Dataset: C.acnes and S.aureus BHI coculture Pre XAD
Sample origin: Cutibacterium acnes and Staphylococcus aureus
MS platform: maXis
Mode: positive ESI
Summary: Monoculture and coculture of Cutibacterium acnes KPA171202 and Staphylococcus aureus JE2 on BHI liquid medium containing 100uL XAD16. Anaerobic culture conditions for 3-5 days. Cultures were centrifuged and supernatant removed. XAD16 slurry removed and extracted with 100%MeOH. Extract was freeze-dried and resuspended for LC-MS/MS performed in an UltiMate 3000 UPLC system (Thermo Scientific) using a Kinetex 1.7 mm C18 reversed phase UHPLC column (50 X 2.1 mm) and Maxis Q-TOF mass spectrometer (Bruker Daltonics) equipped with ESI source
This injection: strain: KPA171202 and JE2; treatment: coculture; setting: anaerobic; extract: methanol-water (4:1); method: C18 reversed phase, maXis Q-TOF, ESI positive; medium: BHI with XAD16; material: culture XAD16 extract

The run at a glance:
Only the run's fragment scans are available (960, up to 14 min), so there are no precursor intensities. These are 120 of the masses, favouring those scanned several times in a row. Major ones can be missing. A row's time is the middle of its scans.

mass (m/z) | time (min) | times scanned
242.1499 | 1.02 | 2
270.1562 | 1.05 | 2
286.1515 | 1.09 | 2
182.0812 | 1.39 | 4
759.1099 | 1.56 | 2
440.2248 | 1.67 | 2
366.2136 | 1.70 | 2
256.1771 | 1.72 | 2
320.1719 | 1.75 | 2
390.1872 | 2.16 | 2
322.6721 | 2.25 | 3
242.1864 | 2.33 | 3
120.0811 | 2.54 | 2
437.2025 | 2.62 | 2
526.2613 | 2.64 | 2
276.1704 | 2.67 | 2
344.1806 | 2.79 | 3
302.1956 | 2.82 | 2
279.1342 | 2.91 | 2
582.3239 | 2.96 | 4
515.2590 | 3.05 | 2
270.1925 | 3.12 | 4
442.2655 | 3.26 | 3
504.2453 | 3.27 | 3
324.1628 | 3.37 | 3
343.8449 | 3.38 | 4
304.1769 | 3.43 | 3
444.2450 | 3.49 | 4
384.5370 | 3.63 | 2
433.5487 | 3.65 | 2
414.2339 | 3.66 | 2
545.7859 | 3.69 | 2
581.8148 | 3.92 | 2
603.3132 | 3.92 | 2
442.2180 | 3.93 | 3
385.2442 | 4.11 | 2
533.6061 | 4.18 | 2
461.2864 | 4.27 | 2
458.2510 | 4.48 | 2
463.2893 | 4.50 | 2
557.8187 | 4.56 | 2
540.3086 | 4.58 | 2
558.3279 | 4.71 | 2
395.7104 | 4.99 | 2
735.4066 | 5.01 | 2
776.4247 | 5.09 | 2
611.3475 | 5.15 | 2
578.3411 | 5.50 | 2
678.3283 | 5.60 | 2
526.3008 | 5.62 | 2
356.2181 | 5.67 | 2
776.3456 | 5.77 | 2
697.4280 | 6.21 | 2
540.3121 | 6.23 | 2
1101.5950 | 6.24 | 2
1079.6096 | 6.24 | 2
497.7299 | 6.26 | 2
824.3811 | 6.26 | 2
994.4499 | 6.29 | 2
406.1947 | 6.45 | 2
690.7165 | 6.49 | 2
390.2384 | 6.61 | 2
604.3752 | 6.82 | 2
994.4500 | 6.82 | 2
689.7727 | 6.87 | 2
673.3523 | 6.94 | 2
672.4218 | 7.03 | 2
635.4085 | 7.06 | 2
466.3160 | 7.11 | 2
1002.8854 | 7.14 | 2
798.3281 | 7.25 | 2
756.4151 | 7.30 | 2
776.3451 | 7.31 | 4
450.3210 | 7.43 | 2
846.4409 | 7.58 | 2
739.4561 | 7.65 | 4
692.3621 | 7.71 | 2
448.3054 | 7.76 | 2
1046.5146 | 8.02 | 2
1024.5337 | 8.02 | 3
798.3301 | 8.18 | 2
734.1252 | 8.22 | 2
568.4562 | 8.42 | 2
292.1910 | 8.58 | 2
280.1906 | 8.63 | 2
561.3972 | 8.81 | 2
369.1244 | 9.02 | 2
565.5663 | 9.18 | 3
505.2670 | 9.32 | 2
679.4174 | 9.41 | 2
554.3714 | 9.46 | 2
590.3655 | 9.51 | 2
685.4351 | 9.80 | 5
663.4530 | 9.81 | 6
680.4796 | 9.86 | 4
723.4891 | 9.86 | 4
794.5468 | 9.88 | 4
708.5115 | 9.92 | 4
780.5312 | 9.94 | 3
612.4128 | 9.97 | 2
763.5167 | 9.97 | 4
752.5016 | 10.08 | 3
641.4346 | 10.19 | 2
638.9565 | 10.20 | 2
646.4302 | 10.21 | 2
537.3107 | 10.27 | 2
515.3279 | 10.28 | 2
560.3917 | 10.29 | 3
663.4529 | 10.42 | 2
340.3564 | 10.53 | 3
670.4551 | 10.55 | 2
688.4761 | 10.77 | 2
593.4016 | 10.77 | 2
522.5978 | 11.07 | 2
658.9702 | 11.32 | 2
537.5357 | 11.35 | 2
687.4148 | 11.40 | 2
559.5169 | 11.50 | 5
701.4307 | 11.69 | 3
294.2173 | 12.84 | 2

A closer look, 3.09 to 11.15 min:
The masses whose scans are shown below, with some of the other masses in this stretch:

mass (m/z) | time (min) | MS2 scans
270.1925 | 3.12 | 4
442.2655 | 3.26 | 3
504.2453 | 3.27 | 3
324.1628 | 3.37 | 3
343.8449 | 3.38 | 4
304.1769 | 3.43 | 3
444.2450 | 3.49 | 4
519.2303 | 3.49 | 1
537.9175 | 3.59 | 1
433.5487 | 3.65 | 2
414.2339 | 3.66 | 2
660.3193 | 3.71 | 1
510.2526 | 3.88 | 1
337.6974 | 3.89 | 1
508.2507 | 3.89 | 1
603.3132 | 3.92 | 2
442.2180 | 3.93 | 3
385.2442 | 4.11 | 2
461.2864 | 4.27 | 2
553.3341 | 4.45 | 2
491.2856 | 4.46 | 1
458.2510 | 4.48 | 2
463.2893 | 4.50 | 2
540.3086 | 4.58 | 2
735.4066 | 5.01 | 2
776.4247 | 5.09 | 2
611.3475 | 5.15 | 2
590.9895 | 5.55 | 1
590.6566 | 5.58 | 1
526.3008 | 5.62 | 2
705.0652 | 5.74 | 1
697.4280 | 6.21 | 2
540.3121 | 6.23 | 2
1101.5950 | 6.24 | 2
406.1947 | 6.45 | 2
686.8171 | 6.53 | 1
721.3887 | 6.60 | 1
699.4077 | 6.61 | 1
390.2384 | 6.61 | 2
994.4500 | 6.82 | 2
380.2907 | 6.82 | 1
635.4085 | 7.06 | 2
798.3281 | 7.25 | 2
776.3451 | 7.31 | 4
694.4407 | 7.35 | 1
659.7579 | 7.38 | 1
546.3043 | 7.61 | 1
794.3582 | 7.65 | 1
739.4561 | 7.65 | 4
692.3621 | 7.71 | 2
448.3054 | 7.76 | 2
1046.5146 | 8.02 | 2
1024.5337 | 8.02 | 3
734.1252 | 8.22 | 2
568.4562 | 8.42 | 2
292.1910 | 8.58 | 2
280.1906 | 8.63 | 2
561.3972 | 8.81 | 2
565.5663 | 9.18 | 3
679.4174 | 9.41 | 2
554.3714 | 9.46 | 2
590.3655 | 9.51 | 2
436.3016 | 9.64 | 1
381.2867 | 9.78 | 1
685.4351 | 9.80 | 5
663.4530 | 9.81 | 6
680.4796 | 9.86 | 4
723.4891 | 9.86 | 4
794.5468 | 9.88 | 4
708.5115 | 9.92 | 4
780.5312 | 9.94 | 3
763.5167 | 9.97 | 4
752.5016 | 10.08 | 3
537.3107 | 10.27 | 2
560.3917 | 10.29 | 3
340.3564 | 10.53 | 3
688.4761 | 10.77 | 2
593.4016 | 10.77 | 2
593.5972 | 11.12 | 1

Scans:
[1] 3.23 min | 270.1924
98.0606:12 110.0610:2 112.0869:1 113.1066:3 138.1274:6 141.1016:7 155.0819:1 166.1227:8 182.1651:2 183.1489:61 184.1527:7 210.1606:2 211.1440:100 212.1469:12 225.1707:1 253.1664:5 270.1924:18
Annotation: Likely formula C12H23N5O2 ([M+H]+, ion C12H24N5O2+). Estimated probability 0.97. Class: Carboxylic acids and derivatives.
Possible structures for C12H23N5O2 [M+H]+ (probability): cyclo(L-Leu-Arg), CC(C)CC1NC(=O)C(CCCNC(=N)N)NC1=O (0.44); CCC(C)C1NC(=O)C(CCCNC(=N)N)NC1=O (in silico) (0.07); not listed (0.49)
Assigned peaks: 270.1924 precursor; 253.1664 C12H21N4O2+; 211.1440 C11H19N2O2+; 183.1489 C10H19N2O+; 166.1227 C10H16NO+; 141.1016 C7H13N2O+; 138.1274 C9H16N+; 98.0606 C5H8NO+

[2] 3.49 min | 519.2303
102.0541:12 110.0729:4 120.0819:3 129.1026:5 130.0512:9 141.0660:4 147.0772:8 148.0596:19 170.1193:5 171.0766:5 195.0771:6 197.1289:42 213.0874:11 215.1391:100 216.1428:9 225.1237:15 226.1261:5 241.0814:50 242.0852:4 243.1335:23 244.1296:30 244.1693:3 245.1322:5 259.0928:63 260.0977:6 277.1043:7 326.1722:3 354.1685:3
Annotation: Likely formula C21H34N4O11 ([M+H]+, ion C21H35N4O11+). Estimated probability 0.97.
Possible structures for C21H34N4O11 [M+H]+ (probability): CC(C)CC(NC(=O)C(N)CCC(=O)O)C(=O)NC(CCC(=O)O)C(=O)NC(CCC(=O)O)C(=O)O (in silico) (0.10); CCC(C)C(NC(=O)C(N)CCC(=O)O)C(=O)NC(CCC(=O)O)C(=O)NC(CCC(=O)O)C(=O)O (in silico) (0.03); not listed (0.87)
Assigned peaks: 277.1043 C10H17N2O7+; 259.0928 C10H15N2O6+; 244.1296 C10H18N3O4+; 243.1335 C11H19N2O4+; 241.0814 C10H13N2O5+; 225.1237 C11H17N2O3+; 215.1391 C10H19N2O3+; 213.0874 C9H13N2O4+; 197.1289 C10H17N2O2+; 195.0771 C9H11N2O3+; 171.0766 C7H11N2O3+; 148.0596 C5H10NO4+; 147.0772 C5H11N2O3+; 129.1026 C6H13N2O+

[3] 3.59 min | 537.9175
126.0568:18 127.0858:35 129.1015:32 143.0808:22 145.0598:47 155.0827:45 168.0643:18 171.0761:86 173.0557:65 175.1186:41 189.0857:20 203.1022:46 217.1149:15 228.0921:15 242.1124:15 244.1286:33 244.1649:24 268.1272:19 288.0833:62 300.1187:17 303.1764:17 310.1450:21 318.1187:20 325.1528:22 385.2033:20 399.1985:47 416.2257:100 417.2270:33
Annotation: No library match. Formula: undetermined. Small ions: 173.0557 C6H9N2O4+, 171.0761 C7H11N2O3+.

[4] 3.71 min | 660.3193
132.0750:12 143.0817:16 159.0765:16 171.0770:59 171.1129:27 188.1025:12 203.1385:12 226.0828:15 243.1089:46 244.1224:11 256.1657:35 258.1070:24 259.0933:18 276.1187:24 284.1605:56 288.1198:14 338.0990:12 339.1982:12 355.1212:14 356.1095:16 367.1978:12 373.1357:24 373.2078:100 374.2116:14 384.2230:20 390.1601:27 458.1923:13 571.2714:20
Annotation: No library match. Formula: undetermined. Small ions: 171.1129 C8H15N2O2+, 159.0765 C6H11N2O3+, 143.0817 C6H11N2O2+.

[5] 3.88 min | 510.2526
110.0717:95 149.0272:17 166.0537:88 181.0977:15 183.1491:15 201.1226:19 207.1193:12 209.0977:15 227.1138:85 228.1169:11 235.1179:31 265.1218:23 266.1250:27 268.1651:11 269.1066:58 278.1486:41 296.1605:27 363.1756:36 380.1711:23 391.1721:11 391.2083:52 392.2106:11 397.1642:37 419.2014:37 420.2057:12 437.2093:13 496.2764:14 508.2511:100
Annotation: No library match. Formula: undetermined.

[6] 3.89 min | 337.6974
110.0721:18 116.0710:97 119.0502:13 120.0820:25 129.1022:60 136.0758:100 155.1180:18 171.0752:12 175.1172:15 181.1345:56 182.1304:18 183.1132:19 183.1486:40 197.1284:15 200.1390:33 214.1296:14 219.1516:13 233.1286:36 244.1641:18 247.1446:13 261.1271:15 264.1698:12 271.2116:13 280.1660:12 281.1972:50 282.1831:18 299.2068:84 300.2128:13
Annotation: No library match. Formula: undetermined. Small ions: 136.0758 C8H10NO+, 129.1022 C6H13N2O+, 116.0710 C5H10NO2+. Commonly read as 136.0758 (tyrosine immonium), though other structures fit.

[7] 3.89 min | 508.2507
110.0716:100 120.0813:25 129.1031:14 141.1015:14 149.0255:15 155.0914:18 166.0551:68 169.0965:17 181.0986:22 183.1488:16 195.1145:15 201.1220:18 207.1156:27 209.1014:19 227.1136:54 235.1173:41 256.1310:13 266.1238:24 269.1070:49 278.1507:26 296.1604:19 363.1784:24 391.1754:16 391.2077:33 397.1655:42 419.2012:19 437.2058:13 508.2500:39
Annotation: Likely formula C22H33N7O7 ([M+H]+, ion C22H34N7O7+). A better scan would help confirm this. Estimated probability 0.86.
Possible structures for C22H33N7O7 [M+H]+ (probability): CCC(C)C(NC(=O)CNC(=O)C1CCC(=O)N1)C(=O)NC(Cc1cnc[nH]1)C(=O)NC(C)C(=O)O (in silico) (0.17); not listed (0.83)
Assigned peaks: 508.2500 precursor; 391.2077 C18H27N6O4+; 363.1784 C16H23N6O4+; 296.1604 C14H22N3O4+; 278.1507 C14H20N3O3+; 269.1070 C19H13N2+; 256.1310 C12H14N7+; 235.1173 C10H19O6+; 209.1014 C8H17O6+; 183.1488 C10H19N2O+; 169.0965 C8H13N2O2+; 141.1015 C7H13N2O+; 129.1031 C6H13N2O+; 120.0813 C8H10N+; 110.0716 C5H8N3+

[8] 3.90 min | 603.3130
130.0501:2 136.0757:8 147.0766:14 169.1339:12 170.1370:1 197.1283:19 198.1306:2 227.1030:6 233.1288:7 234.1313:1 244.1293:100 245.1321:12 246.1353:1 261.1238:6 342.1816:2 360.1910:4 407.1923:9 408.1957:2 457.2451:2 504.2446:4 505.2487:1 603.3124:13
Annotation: Likely CC(C)C(N)C(=O)N1CCCC1C(=O)NC(Cc1ccc(O)cc1)C(=O)N1CCCC1C(=O)NC(CCC(N)=O)C(=O)O or a close isomer (C29H42N6O8, [M+H]+). Estimated probability 0.78.
Assigned peaks: 603.3124 precursor; 504.2446 C24H34N5O7+; 407.1923 C19H27N4O6+; 261.1238 C14H17N2O3+; 244.1293 C10H18N3O4+; 233.1288 C13H17N2O2+; 227.1030 C10H15N2O4+; 197.1283 C10H17N2O2+; 169.1339 C9H17N2O+; 147.0766 C5H11N2O3+; 136.0757 C8H10NO+

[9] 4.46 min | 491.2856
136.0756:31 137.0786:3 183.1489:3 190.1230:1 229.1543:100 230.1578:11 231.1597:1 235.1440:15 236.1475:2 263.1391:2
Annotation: Ion formula C25H39N4O6+; adduct and structure open. Estimated probability 0.99.
Assigned peaks: 235.1440 C13H19N2O2+; 229.1543 C11H21N2O3+; 136.0756 C8H10NO+

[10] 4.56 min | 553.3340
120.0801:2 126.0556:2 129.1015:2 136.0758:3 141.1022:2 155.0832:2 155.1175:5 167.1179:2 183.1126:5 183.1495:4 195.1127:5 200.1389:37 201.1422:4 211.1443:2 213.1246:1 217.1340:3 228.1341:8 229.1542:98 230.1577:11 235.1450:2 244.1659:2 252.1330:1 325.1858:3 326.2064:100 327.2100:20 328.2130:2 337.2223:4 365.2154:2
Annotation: Likely formula C26H44N6O7 ([M+H]+, ion C26H45N6O7+). Estimated probability 0.99.
Assigned peaks: 229.1542 C11H21N2O3+; 228.1341 C10H18N3O3+; 200.1389 C9H18N3O2+; 195.1127 C10H15N2O2+; 183.1126 C9H15N2O2+; 155.1175 C8H15N2O+

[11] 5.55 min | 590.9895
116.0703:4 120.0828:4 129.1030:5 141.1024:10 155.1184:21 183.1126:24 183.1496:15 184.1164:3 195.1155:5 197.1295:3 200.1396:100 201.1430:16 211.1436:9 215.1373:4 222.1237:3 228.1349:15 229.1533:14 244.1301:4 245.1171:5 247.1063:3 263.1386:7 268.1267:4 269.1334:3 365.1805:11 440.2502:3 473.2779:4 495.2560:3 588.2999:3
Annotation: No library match. Formula: undetermined. Small ions: 155.1184 C8H15N2O+, 141.1024 C7H13N2O+.

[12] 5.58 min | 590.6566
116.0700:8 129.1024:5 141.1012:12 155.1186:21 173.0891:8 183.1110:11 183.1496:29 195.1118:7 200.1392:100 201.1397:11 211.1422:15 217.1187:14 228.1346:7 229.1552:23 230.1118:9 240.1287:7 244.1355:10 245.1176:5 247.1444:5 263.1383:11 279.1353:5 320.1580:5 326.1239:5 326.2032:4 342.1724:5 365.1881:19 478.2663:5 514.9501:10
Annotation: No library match. Formula: undetermined. Small ions: 155.1186 C8H15N2O+, 129.1024 C6H13N2O+, 116.0700 C5H10NO2+.

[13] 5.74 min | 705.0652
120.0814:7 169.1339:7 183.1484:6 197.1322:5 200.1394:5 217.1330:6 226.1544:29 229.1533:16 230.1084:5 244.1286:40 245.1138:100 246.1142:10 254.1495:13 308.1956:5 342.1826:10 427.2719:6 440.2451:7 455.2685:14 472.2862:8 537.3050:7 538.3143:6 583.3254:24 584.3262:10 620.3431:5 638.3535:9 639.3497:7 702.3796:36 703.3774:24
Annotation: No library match. Formula: undetermined. Small ions: 169.1339 C9H17N2O+, 120.0814 C8H10N+.

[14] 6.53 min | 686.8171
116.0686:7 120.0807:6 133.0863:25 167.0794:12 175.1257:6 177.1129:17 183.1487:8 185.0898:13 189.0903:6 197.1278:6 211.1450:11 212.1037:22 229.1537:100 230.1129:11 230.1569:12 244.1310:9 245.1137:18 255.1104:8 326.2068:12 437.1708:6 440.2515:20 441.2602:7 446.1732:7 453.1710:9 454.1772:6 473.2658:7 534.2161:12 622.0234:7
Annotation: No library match. Formula: undetermined. Small ions: 133.0863 C6H13O3+, 120.0807 C8H10N+. Commonly read as 133.0863 (polyethylene glycol unit), though other structures fit.

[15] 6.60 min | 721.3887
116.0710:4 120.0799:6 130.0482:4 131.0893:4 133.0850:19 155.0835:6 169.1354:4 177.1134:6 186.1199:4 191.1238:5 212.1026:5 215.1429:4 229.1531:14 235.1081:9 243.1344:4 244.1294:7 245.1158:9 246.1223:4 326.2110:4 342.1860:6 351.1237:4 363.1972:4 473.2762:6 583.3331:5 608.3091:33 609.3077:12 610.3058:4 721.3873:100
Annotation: Likely formula C36H54N6O8 ([M+Na]+, ion C36H54N6NaO8+). Estimated probability 0.91. Class: Polypeptides. This ion alone may not settle the call.
Assigned peaks: 721.3873 precursor; 583.3331 C31H48N2NaO7+; 326.2110 C21H28NO2+; 244.1294 C10H18N3O4+; 235.1081 C12H15N2O3+; 229.1531 C9H22N2NaO3+; 215.1429 C15H19O+; 212.1026 C9H14N3O3+; 130.0482 C3H9NNaO3+; 120.0799 C8H10N+; 116.0710 C5H10NO2+

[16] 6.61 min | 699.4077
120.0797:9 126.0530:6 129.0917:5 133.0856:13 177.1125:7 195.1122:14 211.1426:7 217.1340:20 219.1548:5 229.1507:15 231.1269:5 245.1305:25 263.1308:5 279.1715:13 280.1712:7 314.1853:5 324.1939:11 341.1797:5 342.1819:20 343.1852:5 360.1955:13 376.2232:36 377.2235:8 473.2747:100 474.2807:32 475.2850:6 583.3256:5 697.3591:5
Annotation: Appears at about the same time as scan 15, and the two masses fit one molecule, C36H54N6O8, as [M+Na]+ there and [M+H]+ here. The ion is then C36H55N6O8+.
Assigned peaks: 473.2747 C25H37N4O5+; 377.2235 C24H29N2O2+; 376.2232 C20H30N3O4+; 360.1955 C24H26NO2+; 342.1819 C19H24N3O3+; 279.1715 C15H23N2O3+; 217.1340 C13H17N2O+; 195.1122 C10H15N2O2+; 129.0917 C7H13O2+

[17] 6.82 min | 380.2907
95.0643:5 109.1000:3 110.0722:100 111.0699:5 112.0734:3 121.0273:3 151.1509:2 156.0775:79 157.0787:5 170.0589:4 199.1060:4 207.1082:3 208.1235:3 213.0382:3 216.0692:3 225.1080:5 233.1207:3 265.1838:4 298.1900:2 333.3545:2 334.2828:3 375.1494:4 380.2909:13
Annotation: Level 2: His-C15:0 | C21H37N3O3 | [M+H]+ | C(=O)(CCCCCCCCCCCCCC)NC(Cc1ncc[nH]1)C(=O)O The isomer CCCCCCCCCCCCCCC(=O)NC(Cc1c[nH]cn1)C(=O)O fits about as well.
Assigned peaks: 380.2909 precursor; 156.0775 C6H10N3O2+; 110.0722 C5H8N3+

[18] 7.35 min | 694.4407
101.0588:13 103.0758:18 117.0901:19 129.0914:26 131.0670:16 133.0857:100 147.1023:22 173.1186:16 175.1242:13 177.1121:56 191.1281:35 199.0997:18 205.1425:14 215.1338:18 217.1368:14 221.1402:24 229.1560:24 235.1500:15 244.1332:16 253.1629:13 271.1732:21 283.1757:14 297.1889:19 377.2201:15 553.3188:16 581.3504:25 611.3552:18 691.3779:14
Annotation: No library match. Formula: undetermined. Small ions: 147.1023 C7H15O3+, 129.0914 C7H13O2+, 103.0758 C5H11O2+.

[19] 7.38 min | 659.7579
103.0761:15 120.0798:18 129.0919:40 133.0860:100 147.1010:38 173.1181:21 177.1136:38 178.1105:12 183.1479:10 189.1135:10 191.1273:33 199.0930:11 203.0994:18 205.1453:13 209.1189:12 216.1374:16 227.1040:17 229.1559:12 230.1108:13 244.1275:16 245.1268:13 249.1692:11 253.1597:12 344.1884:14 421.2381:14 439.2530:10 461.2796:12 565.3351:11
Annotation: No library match. Formula: undetermined. Small ions: 173.1181 C9H17O3+, 133.0860 C6H13O3+, 103.0761 C5H11O2+. Commonly read as 133.0860 (polyethylene glycol unit), though other structures fit.

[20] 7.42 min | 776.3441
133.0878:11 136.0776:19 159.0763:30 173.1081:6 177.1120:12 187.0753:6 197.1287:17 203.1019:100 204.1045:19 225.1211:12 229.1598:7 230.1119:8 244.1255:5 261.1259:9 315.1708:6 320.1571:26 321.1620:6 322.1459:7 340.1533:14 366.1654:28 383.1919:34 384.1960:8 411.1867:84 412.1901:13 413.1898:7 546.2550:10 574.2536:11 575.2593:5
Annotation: Likely formula C35H49N7O13 ([M+H]+, ion C35H50N7O13+). Estimated probability 0.85.
Assigned peaks: 366.1654 C17H24N3O6+; 322.1459 C9H20N7O6+; 320.1571 C11H22N5O6+; 315.1708 C18H23N2O3+; 244.1255 C5H18N5O6+; 229.1598 C16H21O+; 203.1019 C8H15N2O4+; 197.1287 C10H17N2O2+; 187.0753 C12H11O2+; 177.1120 C8H17O4+; 173.1081 C11H13N2+; 159.0763 C6H11N2O3+; 133.0878 C9H11N+•

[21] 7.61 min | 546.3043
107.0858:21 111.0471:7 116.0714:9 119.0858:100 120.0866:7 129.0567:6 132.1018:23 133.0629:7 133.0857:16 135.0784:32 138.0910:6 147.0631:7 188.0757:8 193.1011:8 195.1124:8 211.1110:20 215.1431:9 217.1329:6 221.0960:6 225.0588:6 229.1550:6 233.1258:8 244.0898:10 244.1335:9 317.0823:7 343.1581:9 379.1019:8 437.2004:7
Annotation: Ion formula probably C30H44NO8+. A better scan would help confirm this. Estimated probability 0.77.
Assigned peaks: 244.1335 C15H18NO2+; 221.0960 C16H13O+; 215.1431 C15H19O+; 211.1110 C15H15O+; 193.1011 C15H13+; 119.0858 C9H11+; 107.0858 C8H11+

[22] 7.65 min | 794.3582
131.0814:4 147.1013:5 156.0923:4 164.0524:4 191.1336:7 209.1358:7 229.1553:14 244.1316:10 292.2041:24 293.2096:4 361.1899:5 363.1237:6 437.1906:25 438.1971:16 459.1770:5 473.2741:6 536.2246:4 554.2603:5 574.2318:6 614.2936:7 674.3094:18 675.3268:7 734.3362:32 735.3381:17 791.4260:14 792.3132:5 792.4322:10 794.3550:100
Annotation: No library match. Formula: undetermined. Losses from the precursor: C2H4O2 to 734.3362, C6H12O6 to 614.2936. Small ions: 131.0814 C5H11N2O2+.

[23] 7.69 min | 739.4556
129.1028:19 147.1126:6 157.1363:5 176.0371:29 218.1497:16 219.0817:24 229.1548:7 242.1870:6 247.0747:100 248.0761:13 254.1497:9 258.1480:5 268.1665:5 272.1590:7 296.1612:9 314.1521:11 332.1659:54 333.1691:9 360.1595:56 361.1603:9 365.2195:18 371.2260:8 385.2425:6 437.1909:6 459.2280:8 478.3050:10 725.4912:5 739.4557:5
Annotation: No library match. Formula: undetermined. Small ions: 147.1126 C6H15N2O2+, 129.1028 C6H13N2O+.

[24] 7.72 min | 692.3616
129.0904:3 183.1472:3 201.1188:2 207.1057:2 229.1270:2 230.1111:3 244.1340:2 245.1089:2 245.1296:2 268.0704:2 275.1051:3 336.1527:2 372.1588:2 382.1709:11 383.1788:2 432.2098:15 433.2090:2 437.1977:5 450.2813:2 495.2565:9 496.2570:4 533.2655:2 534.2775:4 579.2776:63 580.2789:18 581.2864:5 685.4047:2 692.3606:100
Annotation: Likely formula C35H51N5O8 ([M+Na]+, ion C35H51N5NaO8+). Estimated probability 0.87. Class: Polypeptides. This ion alone may not settle the call.
Assigned peaks: 692.3606 precursor; 581.2864 C32H41N2O8+; 579.2776 C29H40N4NaO7+; 495.2565 C25H36N4NaO5+; 437.1977 C26H29O6+; 275.1051 C17H16NaO2+; 230.1111 C7H17N3NaO4+; 183.1472 C8H20N2NaO+; 129.0904 C7H13O2+

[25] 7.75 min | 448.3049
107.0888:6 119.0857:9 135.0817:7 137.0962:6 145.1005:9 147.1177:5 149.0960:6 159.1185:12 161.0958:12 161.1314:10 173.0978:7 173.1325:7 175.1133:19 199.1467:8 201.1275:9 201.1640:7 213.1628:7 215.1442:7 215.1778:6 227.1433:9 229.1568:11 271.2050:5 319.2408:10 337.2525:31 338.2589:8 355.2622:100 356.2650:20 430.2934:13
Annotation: Likely formula C26H41NO5 ([M+H]+, ion C26H42NO5+). Estimated probability 0.90. Class: Steroids and steroid derivatives.
Possible structures for C26H41NO5 [M+H]+ (probability): 7-oxo-glycolithocholate, CC(CCC(=O)NCC(=O)O)C1CCC2C3C(=O)CC4CC(O)CCC4(C)C3CCC12C (0.11); CC(CCC(=O)NCC(=O)O)C1CCC2C3CC(=O)C4CC(O)CCC4(C)C3CCC12C (in silico) (0.06); not listed (0.83)
Assigned peaks: 430.2934 C26H40NO4+; 355.2622 C24H35O2+; 337.2525 C24H33O+; 319.2408 C24H31+; 271.2050 C19H27O+; 227.1433 C16H19O+; 201.1640 C15H21+; 201.1275 C14H17O+; 173.1325 C13H17+; 161.0958 C11H13O+; 149.0960 C10H13O+; 147.1177 C11H15+; 145.1005 C11H13+; 137.0962 C9H13O+; 119.0857 C9H11+

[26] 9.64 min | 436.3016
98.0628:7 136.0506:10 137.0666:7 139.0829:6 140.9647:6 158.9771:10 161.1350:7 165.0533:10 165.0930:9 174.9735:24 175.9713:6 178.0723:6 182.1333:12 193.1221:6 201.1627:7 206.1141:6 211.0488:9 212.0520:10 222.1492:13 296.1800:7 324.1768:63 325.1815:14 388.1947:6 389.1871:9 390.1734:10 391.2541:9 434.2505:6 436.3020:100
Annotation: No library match. Formula: undetermined.

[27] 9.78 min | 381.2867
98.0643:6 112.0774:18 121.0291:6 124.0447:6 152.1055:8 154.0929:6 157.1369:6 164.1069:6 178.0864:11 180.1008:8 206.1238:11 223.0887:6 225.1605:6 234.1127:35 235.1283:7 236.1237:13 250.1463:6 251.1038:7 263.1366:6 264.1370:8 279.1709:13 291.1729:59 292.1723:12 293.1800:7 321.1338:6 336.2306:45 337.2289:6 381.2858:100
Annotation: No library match. Formula: undetermined. Small ions: 164.1069 C10H14NO+.

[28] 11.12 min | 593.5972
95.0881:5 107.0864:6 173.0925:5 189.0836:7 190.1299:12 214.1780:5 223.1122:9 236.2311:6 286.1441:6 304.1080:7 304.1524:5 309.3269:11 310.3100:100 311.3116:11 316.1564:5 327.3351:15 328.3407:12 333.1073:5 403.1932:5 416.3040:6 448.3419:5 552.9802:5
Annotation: Ion formula probably C38H77N2O2+. This spectrum alone may not be enough to confirm it. Estimated probability 0.78.
Possible structures for C38H76N2O2 [M+H]+ (probability): CCCCCCCCCCCCCCCCCC(=O)NCCNC(=O)CCCCCCCCCCCCCCCCC (0.52); N-(2-aminoethyl)-N-octadecanoyloctadecanamide, CCCCCCCCCCCCCCCCCC(=O)N(CCN)C(=O)CCCCCCCCCCCCCCCCC (0.03); not listed (0.45)
Assigned peaks: 310.3100 C20H40NO+; 309.3269 C20H41N2+; 107.0864 C8H11+

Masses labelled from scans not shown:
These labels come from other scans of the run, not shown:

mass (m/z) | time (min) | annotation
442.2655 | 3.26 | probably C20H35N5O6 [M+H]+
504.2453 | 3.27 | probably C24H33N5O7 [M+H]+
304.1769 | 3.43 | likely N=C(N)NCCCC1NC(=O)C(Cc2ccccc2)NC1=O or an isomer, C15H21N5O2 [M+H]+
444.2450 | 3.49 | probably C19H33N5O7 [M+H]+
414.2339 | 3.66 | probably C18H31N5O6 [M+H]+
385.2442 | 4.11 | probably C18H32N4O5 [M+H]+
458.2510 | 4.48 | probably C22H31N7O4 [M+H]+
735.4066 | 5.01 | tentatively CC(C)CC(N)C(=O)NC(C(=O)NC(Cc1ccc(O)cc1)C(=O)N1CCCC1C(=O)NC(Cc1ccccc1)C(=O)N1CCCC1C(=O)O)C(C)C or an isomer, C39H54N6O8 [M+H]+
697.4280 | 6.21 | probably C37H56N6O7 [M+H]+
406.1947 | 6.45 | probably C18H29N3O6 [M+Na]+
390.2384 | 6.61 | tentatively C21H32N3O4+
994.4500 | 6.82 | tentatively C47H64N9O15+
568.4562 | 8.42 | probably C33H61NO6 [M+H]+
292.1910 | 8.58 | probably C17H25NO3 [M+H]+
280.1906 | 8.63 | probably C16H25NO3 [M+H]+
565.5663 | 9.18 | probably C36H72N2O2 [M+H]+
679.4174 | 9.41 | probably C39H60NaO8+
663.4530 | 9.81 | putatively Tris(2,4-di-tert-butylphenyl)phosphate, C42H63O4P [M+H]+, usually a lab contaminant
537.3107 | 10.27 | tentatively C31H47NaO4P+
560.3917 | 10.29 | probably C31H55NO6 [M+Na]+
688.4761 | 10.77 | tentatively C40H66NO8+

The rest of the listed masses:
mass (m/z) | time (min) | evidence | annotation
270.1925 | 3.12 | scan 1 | probably C12H23N5O2 [M+H]+
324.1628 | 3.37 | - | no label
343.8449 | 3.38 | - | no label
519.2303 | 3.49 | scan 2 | probably C21H34N4O11 [M+H]+
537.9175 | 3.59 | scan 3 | no label
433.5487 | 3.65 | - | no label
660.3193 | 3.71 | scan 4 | no label
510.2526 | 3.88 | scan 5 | no label
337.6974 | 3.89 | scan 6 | no label
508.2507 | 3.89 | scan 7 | probably C22H33N7O7 [M+H]+
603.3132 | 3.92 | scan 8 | likely CC(C)C(N)C(=O)N1CCCC1C(=O)NC(Cc1ccc(O)cc1)C(=O)N1CCCC1C(=O)NC(CCC(N)=O)C(=O)O or an isomer, C29H42N6O8 [M+H]+
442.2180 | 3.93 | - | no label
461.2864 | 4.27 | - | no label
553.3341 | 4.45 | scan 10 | probably C26H44N6O7 [M+H]+
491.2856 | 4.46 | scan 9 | C25H39N4O6+
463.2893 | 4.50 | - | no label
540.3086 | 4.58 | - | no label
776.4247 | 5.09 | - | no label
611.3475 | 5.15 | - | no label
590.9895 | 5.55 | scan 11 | no label
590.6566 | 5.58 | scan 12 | no label
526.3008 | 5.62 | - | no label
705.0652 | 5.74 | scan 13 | no label
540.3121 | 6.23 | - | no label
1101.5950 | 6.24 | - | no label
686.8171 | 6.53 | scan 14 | no label
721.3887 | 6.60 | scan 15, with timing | probably [M+Na]+ of the molecule that gives 699.4077 (C36H54N6O8)
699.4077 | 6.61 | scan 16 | probably C36H54N6O8 [M+H]+
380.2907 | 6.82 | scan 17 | putatively His-C15:0 or an isomer, C21H37N3O3 [M+H]+
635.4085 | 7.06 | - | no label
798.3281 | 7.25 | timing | probably [M+Na]+ of the molecule that gives 776.3451 (C35H49N7O13)
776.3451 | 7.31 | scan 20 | probably C35H49N7O13 [M+H]+
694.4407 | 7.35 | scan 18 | no label
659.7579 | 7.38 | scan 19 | no label
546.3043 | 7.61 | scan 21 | tentatively C30H44NO8+
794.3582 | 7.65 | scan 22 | no label
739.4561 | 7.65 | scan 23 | no label
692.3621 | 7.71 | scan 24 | probably C35H51N5O8 [M+Na]+
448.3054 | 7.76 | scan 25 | probably C26H41NO5 [M+H]+
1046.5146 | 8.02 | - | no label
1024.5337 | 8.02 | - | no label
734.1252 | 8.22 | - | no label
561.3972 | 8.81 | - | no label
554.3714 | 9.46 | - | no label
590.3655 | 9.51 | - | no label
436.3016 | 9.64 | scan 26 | no label
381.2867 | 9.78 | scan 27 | no label
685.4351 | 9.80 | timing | probably [M+Na]+ of the molecule that gives 663.4530 (putatively Tris(2,4-di-tert-butylphenyl)phosphate), usually a lab contaminant
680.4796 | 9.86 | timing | probably [M+NH4]+ of the molecule that gives 663.4530 (putatively Tris(2,4-di-tert-butylphenyl)phosphate), usually a lab contaminant
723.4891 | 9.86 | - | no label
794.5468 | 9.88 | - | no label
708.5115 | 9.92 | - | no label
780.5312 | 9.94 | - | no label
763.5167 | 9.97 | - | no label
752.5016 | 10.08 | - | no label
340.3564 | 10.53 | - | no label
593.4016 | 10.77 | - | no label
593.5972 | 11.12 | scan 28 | tentatively C38H77N2O2+

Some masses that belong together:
- At 6.61 min, 2 masses probably come from one molecule, C36H54N6O8: 699.4077 [M+H]+ and 721.3887 [M+Na]+.
- At 7.31 min, 2 masses probably come from one molecule, C35H49N7O13: 776.3451 [M+H]+ and 798.3281 [M+Na]+.
- At 9.81 min, 3 masses probably come from one molecule, putatively Tris(2,4-di-tert-butylphenyl)phosphate (C42H63O4P), usually a lab contaminant: 663.4530 [M+H]+, 685.4351 [M+Na]+ and 680.4796 [M+NH4]+.